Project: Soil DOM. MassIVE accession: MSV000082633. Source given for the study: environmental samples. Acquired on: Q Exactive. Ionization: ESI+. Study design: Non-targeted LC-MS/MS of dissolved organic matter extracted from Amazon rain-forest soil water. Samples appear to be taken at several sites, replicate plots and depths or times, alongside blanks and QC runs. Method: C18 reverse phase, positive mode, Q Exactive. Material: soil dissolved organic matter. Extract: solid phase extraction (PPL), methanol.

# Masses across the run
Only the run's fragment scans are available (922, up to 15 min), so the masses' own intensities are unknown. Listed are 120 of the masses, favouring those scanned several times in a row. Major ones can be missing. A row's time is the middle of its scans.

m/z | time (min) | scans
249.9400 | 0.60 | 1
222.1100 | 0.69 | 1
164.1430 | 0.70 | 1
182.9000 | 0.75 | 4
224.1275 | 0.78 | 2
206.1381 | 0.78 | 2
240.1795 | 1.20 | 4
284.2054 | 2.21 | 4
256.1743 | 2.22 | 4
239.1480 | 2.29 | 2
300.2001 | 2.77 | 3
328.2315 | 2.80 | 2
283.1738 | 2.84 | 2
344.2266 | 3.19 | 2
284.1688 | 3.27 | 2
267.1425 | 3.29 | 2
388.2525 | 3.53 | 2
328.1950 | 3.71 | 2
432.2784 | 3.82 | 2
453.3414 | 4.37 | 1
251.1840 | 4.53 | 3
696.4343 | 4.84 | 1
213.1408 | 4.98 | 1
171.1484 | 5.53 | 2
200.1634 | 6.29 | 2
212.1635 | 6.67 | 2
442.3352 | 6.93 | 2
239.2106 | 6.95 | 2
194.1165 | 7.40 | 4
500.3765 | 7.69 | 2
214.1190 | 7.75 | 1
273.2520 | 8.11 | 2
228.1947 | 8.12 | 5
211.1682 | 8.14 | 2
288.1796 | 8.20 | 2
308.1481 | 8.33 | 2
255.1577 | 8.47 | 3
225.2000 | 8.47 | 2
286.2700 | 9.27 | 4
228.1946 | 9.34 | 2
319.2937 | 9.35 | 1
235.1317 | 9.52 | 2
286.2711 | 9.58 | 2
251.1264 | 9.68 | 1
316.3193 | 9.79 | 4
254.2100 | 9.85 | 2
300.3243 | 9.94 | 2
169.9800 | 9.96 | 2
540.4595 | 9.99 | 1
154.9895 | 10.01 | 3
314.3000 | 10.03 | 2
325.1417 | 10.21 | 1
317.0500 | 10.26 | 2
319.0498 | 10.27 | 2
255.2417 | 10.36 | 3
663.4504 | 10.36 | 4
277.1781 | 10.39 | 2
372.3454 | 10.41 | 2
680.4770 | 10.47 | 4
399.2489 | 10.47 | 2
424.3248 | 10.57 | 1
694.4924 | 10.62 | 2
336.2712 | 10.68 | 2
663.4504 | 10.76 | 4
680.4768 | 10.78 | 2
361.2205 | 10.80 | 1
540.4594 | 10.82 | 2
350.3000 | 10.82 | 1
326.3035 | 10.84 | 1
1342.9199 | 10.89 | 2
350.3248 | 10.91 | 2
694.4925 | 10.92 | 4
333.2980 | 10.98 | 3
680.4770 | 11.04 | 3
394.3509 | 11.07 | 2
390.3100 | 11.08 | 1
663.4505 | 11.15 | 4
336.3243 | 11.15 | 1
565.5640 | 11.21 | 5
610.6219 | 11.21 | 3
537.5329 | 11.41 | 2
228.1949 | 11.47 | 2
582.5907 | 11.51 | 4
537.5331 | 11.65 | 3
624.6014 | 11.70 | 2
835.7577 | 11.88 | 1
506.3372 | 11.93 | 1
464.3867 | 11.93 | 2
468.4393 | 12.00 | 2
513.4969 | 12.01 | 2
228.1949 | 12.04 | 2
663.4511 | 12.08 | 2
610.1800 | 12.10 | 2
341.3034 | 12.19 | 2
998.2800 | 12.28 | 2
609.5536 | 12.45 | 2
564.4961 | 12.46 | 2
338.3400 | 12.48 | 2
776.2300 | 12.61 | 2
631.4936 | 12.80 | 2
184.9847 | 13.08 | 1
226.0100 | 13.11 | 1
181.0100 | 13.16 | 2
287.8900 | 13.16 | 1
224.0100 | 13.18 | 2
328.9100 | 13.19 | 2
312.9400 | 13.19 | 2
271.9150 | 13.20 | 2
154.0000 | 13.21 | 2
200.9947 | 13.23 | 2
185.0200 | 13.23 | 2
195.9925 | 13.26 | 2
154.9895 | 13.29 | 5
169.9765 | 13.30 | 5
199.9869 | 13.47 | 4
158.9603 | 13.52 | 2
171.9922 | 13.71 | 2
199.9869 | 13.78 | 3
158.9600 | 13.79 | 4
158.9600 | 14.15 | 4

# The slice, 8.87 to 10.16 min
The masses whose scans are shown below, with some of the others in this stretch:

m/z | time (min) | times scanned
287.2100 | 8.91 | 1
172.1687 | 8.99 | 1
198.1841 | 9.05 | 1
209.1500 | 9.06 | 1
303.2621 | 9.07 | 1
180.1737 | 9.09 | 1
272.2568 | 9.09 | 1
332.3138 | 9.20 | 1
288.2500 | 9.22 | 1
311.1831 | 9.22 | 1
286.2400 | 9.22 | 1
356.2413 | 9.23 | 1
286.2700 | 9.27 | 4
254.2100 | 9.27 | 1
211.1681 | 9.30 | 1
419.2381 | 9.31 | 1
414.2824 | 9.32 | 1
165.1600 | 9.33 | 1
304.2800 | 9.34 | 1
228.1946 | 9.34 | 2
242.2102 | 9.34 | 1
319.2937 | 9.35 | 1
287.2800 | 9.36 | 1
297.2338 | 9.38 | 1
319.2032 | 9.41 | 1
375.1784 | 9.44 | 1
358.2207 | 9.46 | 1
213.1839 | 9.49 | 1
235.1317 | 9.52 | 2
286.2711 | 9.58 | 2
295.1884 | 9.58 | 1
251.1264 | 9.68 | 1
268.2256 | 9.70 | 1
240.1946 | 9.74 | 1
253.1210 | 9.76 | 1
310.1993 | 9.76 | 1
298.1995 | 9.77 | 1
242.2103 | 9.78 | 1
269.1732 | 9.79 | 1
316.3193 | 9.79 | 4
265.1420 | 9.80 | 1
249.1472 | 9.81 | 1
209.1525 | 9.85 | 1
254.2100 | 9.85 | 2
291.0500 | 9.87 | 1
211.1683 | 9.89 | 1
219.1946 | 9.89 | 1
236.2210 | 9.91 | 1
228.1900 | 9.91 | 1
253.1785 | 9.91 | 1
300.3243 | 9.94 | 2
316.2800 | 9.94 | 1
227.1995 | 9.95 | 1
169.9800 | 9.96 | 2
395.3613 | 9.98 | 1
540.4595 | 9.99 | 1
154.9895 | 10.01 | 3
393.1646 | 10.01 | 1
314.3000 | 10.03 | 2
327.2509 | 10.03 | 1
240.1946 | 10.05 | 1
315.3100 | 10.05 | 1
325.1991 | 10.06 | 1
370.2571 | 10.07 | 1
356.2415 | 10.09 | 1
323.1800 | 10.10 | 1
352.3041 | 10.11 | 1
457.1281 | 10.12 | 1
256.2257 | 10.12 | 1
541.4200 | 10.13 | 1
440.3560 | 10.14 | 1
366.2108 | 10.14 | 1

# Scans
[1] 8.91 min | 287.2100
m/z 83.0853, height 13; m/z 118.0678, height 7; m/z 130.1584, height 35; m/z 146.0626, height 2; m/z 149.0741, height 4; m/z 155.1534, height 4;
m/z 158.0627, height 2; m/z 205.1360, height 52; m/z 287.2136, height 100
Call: Small ions: 155.1534 C9H19N2+, 130.1584 C8H20N+, 83.0853 C6H11+.

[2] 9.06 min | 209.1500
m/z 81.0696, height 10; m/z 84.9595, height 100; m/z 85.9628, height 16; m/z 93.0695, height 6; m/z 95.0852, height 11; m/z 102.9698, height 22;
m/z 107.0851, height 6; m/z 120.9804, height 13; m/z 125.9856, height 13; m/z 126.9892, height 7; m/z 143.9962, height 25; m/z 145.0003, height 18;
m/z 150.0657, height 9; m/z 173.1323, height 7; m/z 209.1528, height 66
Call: Best ion formula, uncertain: C13H21O2+. Much of the strong signal is not assigned to this ion.

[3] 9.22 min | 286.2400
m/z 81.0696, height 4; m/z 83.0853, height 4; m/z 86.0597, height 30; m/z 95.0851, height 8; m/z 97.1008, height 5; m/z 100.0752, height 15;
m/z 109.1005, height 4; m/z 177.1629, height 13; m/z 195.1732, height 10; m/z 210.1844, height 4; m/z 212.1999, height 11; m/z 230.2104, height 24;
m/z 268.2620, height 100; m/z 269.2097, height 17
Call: Small ions: 86.0597 C4H8NO+.

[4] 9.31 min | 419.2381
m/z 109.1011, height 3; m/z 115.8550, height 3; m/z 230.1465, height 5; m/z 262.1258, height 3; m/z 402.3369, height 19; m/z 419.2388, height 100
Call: Composition C22H36NaO6+; not identified further. This ion alone may not settle the call.

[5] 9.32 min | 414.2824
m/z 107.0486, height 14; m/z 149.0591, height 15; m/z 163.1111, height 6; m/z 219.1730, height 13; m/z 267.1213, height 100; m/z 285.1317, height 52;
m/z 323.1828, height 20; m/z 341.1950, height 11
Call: Composition C22H40NO6+; not identified further. Much of the strong signal is not assigned to this ion.

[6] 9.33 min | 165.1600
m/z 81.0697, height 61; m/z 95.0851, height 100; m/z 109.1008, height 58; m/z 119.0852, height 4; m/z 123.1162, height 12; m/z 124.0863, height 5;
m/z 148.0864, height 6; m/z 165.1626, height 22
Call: Not annotated.

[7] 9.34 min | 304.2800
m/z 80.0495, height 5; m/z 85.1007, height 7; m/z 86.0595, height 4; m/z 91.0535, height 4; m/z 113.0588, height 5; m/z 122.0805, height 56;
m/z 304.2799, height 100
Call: Small ions: 91.0535 C7H7+, 86.0595 C4H8NO+, 85.1007 C6H13+, 80.0495 C5H6N+.

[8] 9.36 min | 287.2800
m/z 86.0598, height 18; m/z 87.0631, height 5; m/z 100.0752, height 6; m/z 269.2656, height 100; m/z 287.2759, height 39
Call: Small ions: 100.0752 C5H10NO+, 86.0598 C4H8NO+.

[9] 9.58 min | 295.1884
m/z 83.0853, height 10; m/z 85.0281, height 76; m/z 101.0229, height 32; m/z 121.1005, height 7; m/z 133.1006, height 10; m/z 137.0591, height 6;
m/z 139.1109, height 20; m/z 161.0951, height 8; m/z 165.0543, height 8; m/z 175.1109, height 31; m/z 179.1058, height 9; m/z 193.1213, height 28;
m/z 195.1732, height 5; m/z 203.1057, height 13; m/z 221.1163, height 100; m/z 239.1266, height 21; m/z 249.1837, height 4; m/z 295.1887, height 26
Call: Likely formula C17H26O4 ([M+H]+, ion C17H27O4+). (p = 0.88).
Annotated peaks: 295.1887 = C17H27O4+ precursor; 249.1837 = C16H25O2+ (CH2O2 lost); 239.1266 = C13H19O4+ (C4H8 lost); 221.1163 = C13H17O3+ (C4H10O lost); 195.1732 = C13H23O+; 193.1213 = C12H17O2+; 179.1058 = C11H15O2+; 175.1109 = C12H15O+; 165.0543 = C9H9O3+; 161.0951 = C11H13O+; 139.1109 = C9H15O+; 137.0591 = C8H9O2+; 133.1006 = C10H13+; 121.1005 = C9H13+; 101.0229 = C4H5O3+; 85.0281 = C4H5O2+; 83.0853 = C6H11+

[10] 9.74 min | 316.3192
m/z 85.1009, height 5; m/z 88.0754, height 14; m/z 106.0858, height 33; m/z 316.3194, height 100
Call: Composition C19H42NO2+; not identified further. (p = 1.00).
Annotated peaks: 316.3194 = C19H42NO2+ precursor; 85.1009 = C6H13+

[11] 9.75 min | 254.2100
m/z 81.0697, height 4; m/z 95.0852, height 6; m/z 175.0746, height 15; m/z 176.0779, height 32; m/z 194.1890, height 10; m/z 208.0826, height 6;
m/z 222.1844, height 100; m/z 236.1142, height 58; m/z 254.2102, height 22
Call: Composition C15H28NO2+; not identified further. A better scan would help confirm this. (p = 0.97).
Annotated peaks: 254.2102 = C15H28NO2+ precursor; 222.1844 = C14H24NO+ (CH4O lost); 194.1890 = C13H24N+ (C2H4O2 lost); 95.0852 = C7H11+; 81.0697 = C6H9+

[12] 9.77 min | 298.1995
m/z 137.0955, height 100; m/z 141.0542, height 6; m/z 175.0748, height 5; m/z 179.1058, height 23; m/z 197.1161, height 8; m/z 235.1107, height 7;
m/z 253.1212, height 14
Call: Likely formula C16H24O4 ([M+NH4]+, ion C16H28NO4+). (p = 0.88).
Annotated peaks: 197.1161 = C11H17O3+; 179.1058 = C11H15O2+; 141.0542 = C7H9O3+; 137.0955 = C9H13O+

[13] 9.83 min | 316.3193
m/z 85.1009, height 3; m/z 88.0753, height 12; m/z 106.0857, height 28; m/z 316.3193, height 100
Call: Composition C19H42NO2+; not identified further. (p = 1.00).
Annotated peaks: 316.3193 = C19H42NO2+ precursor; 85.1009 = C6H13+

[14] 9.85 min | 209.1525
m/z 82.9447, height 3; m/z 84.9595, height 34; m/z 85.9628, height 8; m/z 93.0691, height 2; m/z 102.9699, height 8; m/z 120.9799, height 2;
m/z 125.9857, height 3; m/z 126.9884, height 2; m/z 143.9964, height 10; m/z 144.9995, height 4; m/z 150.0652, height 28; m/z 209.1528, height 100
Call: Best ion formula, uncertain: C13H21O2+. May be an in-source fragment.

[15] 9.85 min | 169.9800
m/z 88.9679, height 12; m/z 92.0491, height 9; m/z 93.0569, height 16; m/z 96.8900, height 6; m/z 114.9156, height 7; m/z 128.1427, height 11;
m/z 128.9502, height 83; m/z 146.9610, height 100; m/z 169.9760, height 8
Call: Reads as inorganic or metal-containing ion. (p = 0.80)

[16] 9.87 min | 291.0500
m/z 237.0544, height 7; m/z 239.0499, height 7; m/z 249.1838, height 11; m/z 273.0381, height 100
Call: Best ion formula, uncertain: C14H11O7+. (p = 0.66).
Annotated peaks: 273.0381 = C14H9O6+ (H2O lost)

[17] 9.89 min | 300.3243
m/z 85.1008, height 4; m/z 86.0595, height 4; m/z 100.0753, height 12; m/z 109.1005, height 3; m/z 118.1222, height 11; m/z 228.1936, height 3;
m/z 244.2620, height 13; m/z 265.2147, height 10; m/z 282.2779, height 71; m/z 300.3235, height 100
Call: Best ion formula, uncertain: C19H42NO+.

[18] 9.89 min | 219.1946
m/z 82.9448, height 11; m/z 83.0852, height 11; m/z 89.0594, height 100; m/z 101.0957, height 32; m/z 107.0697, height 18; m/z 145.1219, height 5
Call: [M+H]+ of C12H26O3, probably 1-[2-(2-butoxyethoxy)ethoxy]butane, CCCCOCCOCCOCCCC. (p = 0.71). Class: Organooxygen compounds.
Possible structures for C12H26O3 [M+H]+ (probability): 1-[2-(2-butoxyethoxy)ethoxy]butane, CCCCOCCOCCOCCCC, p=0.71; none of these, p=0.29
Annotated peaks: 145.1219 = C8H17O2+ (C4H10O lost); 107.0697 = C4H11O3+; 101.0957 = C6H13O+; 83.0852 = C6H11+

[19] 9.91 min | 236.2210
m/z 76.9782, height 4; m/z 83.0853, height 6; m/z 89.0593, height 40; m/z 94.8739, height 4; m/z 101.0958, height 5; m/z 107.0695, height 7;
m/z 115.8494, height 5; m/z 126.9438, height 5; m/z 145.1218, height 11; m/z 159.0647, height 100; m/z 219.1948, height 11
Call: Appears at about the same time as scan 18, and the two masses fit one molecule, C12H26O3, as [M+H]+ there and [M+NH4]+ here. That would make the ion C12H30NO3+.

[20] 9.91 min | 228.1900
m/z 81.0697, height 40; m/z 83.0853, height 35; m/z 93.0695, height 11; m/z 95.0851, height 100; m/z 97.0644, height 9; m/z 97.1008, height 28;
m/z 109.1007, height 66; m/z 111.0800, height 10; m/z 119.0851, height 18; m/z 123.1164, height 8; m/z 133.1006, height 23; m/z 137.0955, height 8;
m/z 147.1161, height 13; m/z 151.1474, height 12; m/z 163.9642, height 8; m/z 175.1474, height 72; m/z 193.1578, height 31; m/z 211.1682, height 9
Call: No annotation.

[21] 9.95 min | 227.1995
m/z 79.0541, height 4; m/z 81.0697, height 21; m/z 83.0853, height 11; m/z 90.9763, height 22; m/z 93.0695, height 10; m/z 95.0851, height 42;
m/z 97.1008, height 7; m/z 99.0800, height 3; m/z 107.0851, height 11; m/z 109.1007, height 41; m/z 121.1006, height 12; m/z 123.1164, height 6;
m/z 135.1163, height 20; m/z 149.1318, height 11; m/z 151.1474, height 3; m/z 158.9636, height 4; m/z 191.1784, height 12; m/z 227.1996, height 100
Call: Likely formula C14H26O2 ([M+H]+, ion C14H27O2+). (p = 0.98).
Annotated peaks: 227.1996 = C14H27O2+ precursor; 191.1784 = C14H23+ (2 H2O lost); 151.1474 = C11H19+ (C3H8O2 lost); 149.1318 = C11H17+; 123.1164 = C9H15+; 121.1006 = C9H13+; 109.1007 = C8H13+; 107.0851 = C8H11+; 99.0800 = C6H11O+; 97.1008 = C7H13+; 95.0851 = C7H11+; 93.0695 = C7H9+; 83.0853 = C6H11+; 81.0697 = C6H9+; 79.0541 = C6H7+

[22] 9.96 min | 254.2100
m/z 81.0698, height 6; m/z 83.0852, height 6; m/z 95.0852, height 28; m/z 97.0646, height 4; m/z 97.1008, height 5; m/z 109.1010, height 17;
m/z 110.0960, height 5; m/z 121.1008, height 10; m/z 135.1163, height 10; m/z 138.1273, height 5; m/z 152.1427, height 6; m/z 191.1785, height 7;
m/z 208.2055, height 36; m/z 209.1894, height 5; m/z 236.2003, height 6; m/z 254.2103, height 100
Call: Composition C15H28NO2+; not identified further. (p = 0.99).
Annotated peaks: 254.2103 = C15H28NO2+ precursor; 236.2003 = C15H26NO+ (H2O lost); 209.1894 = C14H25O+ (CH3NO lost); 208.2055 = C14H26N+ (CH2O2 lost); 191.1785 = C14H23+ (CH5NO2 lost); 152.1427 = C10H18N+; 138.1273 = C9H16N+; 135.1163 = C10H15+; 121.1008 = C9H13+; 110.0960 = C7H12N+; 109.1010 = C8H13+; 97.1008 = C7H13+; 97.0646 = C6H9O+; 95.0852 = C7H11+; 83.0852 = C6H11+; 81.0698 = C6H9+

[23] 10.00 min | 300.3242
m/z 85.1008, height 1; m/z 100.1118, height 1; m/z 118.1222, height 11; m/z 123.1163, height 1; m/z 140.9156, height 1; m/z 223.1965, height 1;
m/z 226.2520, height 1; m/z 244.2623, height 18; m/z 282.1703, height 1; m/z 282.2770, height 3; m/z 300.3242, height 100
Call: Composition C19H42NO+; not identified further. (p = 0.98).
Annotated peaks: 300.3242 = C19H42NO+ precursor; 244.2623 = C15H34NO+ (C4H8 lost); 226.2520 = C15H32N+ (C4H10O lost); 123.1163 = C9H15+; 118.1222 = C6H16NO+; 100.1118 = C6H14N+; 85.1008 = C6H13+

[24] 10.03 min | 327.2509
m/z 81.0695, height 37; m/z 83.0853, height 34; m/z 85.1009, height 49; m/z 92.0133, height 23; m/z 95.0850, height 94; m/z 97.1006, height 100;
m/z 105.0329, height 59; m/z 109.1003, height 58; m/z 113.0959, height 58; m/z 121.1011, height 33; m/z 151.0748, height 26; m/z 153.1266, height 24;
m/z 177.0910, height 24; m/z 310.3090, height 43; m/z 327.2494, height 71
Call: Best ion formula, uncertain: C19H35O4+. (p = 0.81).
Annotated peaks: 327.2494 = C19H35O4+ precursor; 177.0910 = C11H13O2+; 153.1266 = C10H17O+; 151.0748 = C9H11O2+; 121.1011 = C9H13+; 113.0959 = C7H13O+; 109.1003 = C8H13+; 105.0329 = C7H5O+; 97.1006 = C7H13+; 95.0850 = C7H11+; 85.1009 = C6H13+; 83.0853 = C6H11+; 81.0695 = C6H9+

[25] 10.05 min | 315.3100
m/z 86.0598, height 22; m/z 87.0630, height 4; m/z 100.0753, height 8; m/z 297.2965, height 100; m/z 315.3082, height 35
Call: Small ions: 100.0753 C5H10NO+, 86.0598 C4H8NO+.

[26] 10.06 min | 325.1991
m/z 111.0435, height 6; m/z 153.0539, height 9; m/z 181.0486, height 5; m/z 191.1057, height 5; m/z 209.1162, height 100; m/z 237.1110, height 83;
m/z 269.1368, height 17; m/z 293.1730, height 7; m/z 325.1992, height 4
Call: Likely formula C18H28O5 ([M+H]+, ion C18H29O5+). (p = 0.84).
Annotated peaks: 325.1992 = C18H29O5+ precursor; 293.1730 = C17H25O4+ (CH4O lost); 269.1368 = C14H21O5+ (C4H8 lost); 237.1110 = C13H17O4+ (C5H12O lost); 209.1162 = C12H17O3+; 191.1057 = C12H15O2+; 181.0486 = C9H9O4+; 153.0539 = C8H9O3+; 111.0435 = C6H7O2+

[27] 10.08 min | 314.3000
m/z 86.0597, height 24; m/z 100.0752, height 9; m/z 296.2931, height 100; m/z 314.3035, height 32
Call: Small ions: 100.0752 C5H10NO+, 86.0597 C4H8NO+.

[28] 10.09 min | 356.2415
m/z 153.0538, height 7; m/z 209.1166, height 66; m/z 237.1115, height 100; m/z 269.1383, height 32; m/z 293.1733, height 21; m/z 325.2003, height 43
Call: Best ion formula, uncertain: C19H34NO5+. This ion alone may not settle the call. (p = 0.57).
Annotated peaks: 325.2003 = C18H29O5+ (CH5N lost); 293.1733 = C17H25O4+; 269.1383 = C14H21O5+ (C5H13N lost); 209.1166 = C12H17O3+; 153.0538 = C8H9O3+

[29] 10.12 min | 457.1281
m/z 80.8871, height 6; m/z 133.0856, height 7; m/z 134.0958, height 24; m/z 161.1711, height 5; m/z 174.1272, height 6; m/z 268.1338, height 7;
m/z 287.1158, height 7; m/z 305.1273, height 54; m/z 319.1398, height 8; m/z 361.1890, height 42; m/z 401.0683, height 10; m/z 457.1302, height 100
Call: Small ions: 174.1272 C12H16N+, 134.0958 C9H12N+, 133.0856 C6H13O3+.

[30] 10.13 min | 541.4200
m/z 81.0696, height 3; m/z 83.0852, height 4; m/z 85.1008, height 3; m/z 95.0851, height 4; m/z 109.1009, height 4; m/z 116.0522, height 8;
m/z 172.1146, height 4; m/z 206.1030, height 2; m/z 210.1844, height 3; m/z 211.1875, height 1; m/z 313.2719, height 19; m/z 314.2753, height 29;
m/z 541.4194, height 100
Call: Small ions: 109.1009 C8H13+, 95.0851 C7H11+, 85.1008 C6H13+, 83.0852 C6H11+, 81.0696 C6H9+.

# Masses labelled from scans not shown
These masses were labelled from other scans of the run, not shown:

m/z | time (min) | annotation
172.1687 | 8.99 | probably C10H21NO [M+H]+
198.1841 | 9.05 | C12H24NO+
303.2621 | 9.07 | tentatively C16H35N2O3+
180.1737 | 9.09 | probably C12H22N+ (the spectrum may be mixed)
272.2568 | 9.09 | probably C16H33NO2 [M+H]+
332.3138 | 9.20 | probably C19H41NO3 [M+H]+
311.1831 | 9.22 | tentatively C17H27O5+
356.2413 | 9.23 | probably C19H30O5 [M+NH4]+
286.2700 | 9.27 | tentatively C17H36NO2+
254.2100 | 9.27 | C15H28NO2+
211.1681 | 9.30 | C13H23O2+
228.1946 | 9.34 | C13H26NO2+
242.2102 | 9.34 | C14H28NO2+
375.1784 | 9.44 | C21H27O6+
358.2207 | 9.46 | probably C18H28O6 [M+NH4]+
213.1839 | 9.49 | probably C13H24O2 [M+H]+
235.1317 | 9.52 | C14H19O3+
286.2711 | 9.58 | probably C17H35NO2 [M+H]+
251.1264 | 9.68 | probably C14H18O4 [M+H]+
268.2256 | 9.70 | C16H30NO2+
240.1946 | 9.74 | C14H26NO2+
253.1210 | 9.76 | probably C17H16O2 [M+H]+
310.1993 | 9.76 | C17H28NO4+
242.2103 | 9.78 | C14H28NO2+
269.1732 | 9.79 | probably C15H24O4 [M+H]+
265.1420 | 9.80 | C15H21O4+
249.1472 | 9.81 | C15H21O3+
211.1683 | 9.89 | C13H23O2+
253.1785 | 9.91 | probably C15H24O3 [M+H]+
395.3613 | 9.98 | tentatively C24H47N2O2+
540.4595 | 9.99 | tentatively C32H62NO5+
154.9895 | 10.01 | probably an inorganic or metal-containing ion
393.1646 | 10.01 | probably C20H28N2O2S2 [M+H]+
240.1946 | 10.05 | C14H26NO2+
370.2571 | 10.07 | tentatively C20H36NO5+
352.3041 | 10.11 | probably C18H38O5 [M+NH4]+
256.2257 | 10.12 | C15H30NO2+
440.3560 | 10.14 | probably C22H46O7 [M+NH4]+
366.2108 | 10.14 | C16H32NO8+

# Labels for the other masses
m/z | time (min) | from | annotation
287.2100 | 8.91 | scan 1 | unknown
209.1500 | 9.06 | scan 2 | tentatively C13H21O2+ (the spectrum may be mixed)
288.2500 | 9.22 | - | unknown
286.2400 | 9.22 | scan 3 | unknown
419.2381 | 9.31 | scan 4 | probably C22H36NaO6+
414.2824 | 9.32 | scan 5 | probably C22H40NO6+ (the spectrum may be mixed)
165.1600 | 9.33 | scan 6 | unknown
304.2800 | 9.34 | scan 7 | unknown
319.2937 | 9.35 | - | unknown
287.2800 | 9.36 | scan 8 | unknown
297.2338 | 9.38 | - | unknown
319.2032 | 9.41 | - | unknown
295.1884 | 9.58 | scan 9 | probably C17H26O4 [M+H]+
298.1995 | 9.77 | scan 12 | probably C16H24O4 [M+NH4]+
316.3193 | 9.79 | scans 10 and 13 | C19H42NO2+
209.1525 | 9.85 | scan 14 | tentatively C13H21O2+
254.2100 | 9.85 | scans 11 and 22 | probably C15H28NO2+
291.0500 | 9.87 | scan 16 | tentatively C14H11O7+
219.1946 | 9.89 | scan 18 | likely 1-[2-(2-butoxyethoxy)ethoxy]butane, C12H26O3 [M+H]+, usually a lab contaminant
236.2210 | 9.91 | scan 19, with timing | probably [M+NH4]+ of the molecule that gives 219.1946 (likely 1-[2-(2-butoxyethoxy)ethoxy]butane), usually a lab contaminant
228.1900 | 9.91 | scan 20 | unknown
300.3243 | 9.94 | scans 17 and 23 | tentatively C19H42NO+
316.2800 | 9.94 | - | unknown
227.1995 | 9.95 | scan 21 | probably C14H26O2 [M+H]+
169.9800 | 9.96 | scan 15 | probably an inorganic or metal-containing ion
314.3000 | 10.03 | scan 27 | unknown
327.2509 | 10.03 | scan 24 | tentatively C19H35O4+
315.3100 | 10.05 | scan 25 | unknown
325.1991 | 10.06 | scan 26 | probably C18H28O5 [M+H]+
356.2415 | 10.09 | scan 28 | tentatively C19H34NO5+
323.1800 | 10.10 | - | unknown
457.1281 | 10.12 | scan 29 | unknown
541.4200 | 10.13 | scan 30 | unknown

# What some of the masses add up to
- At 9.89 min, 2 masses probably come from one molecule, likely 1-[2-(2-butoxyethoxy)ethoxy]butane (C12H26O3), usually a lab contaminant: 219.1946 [M+H]+ and 236.2210 [M+NH4]+.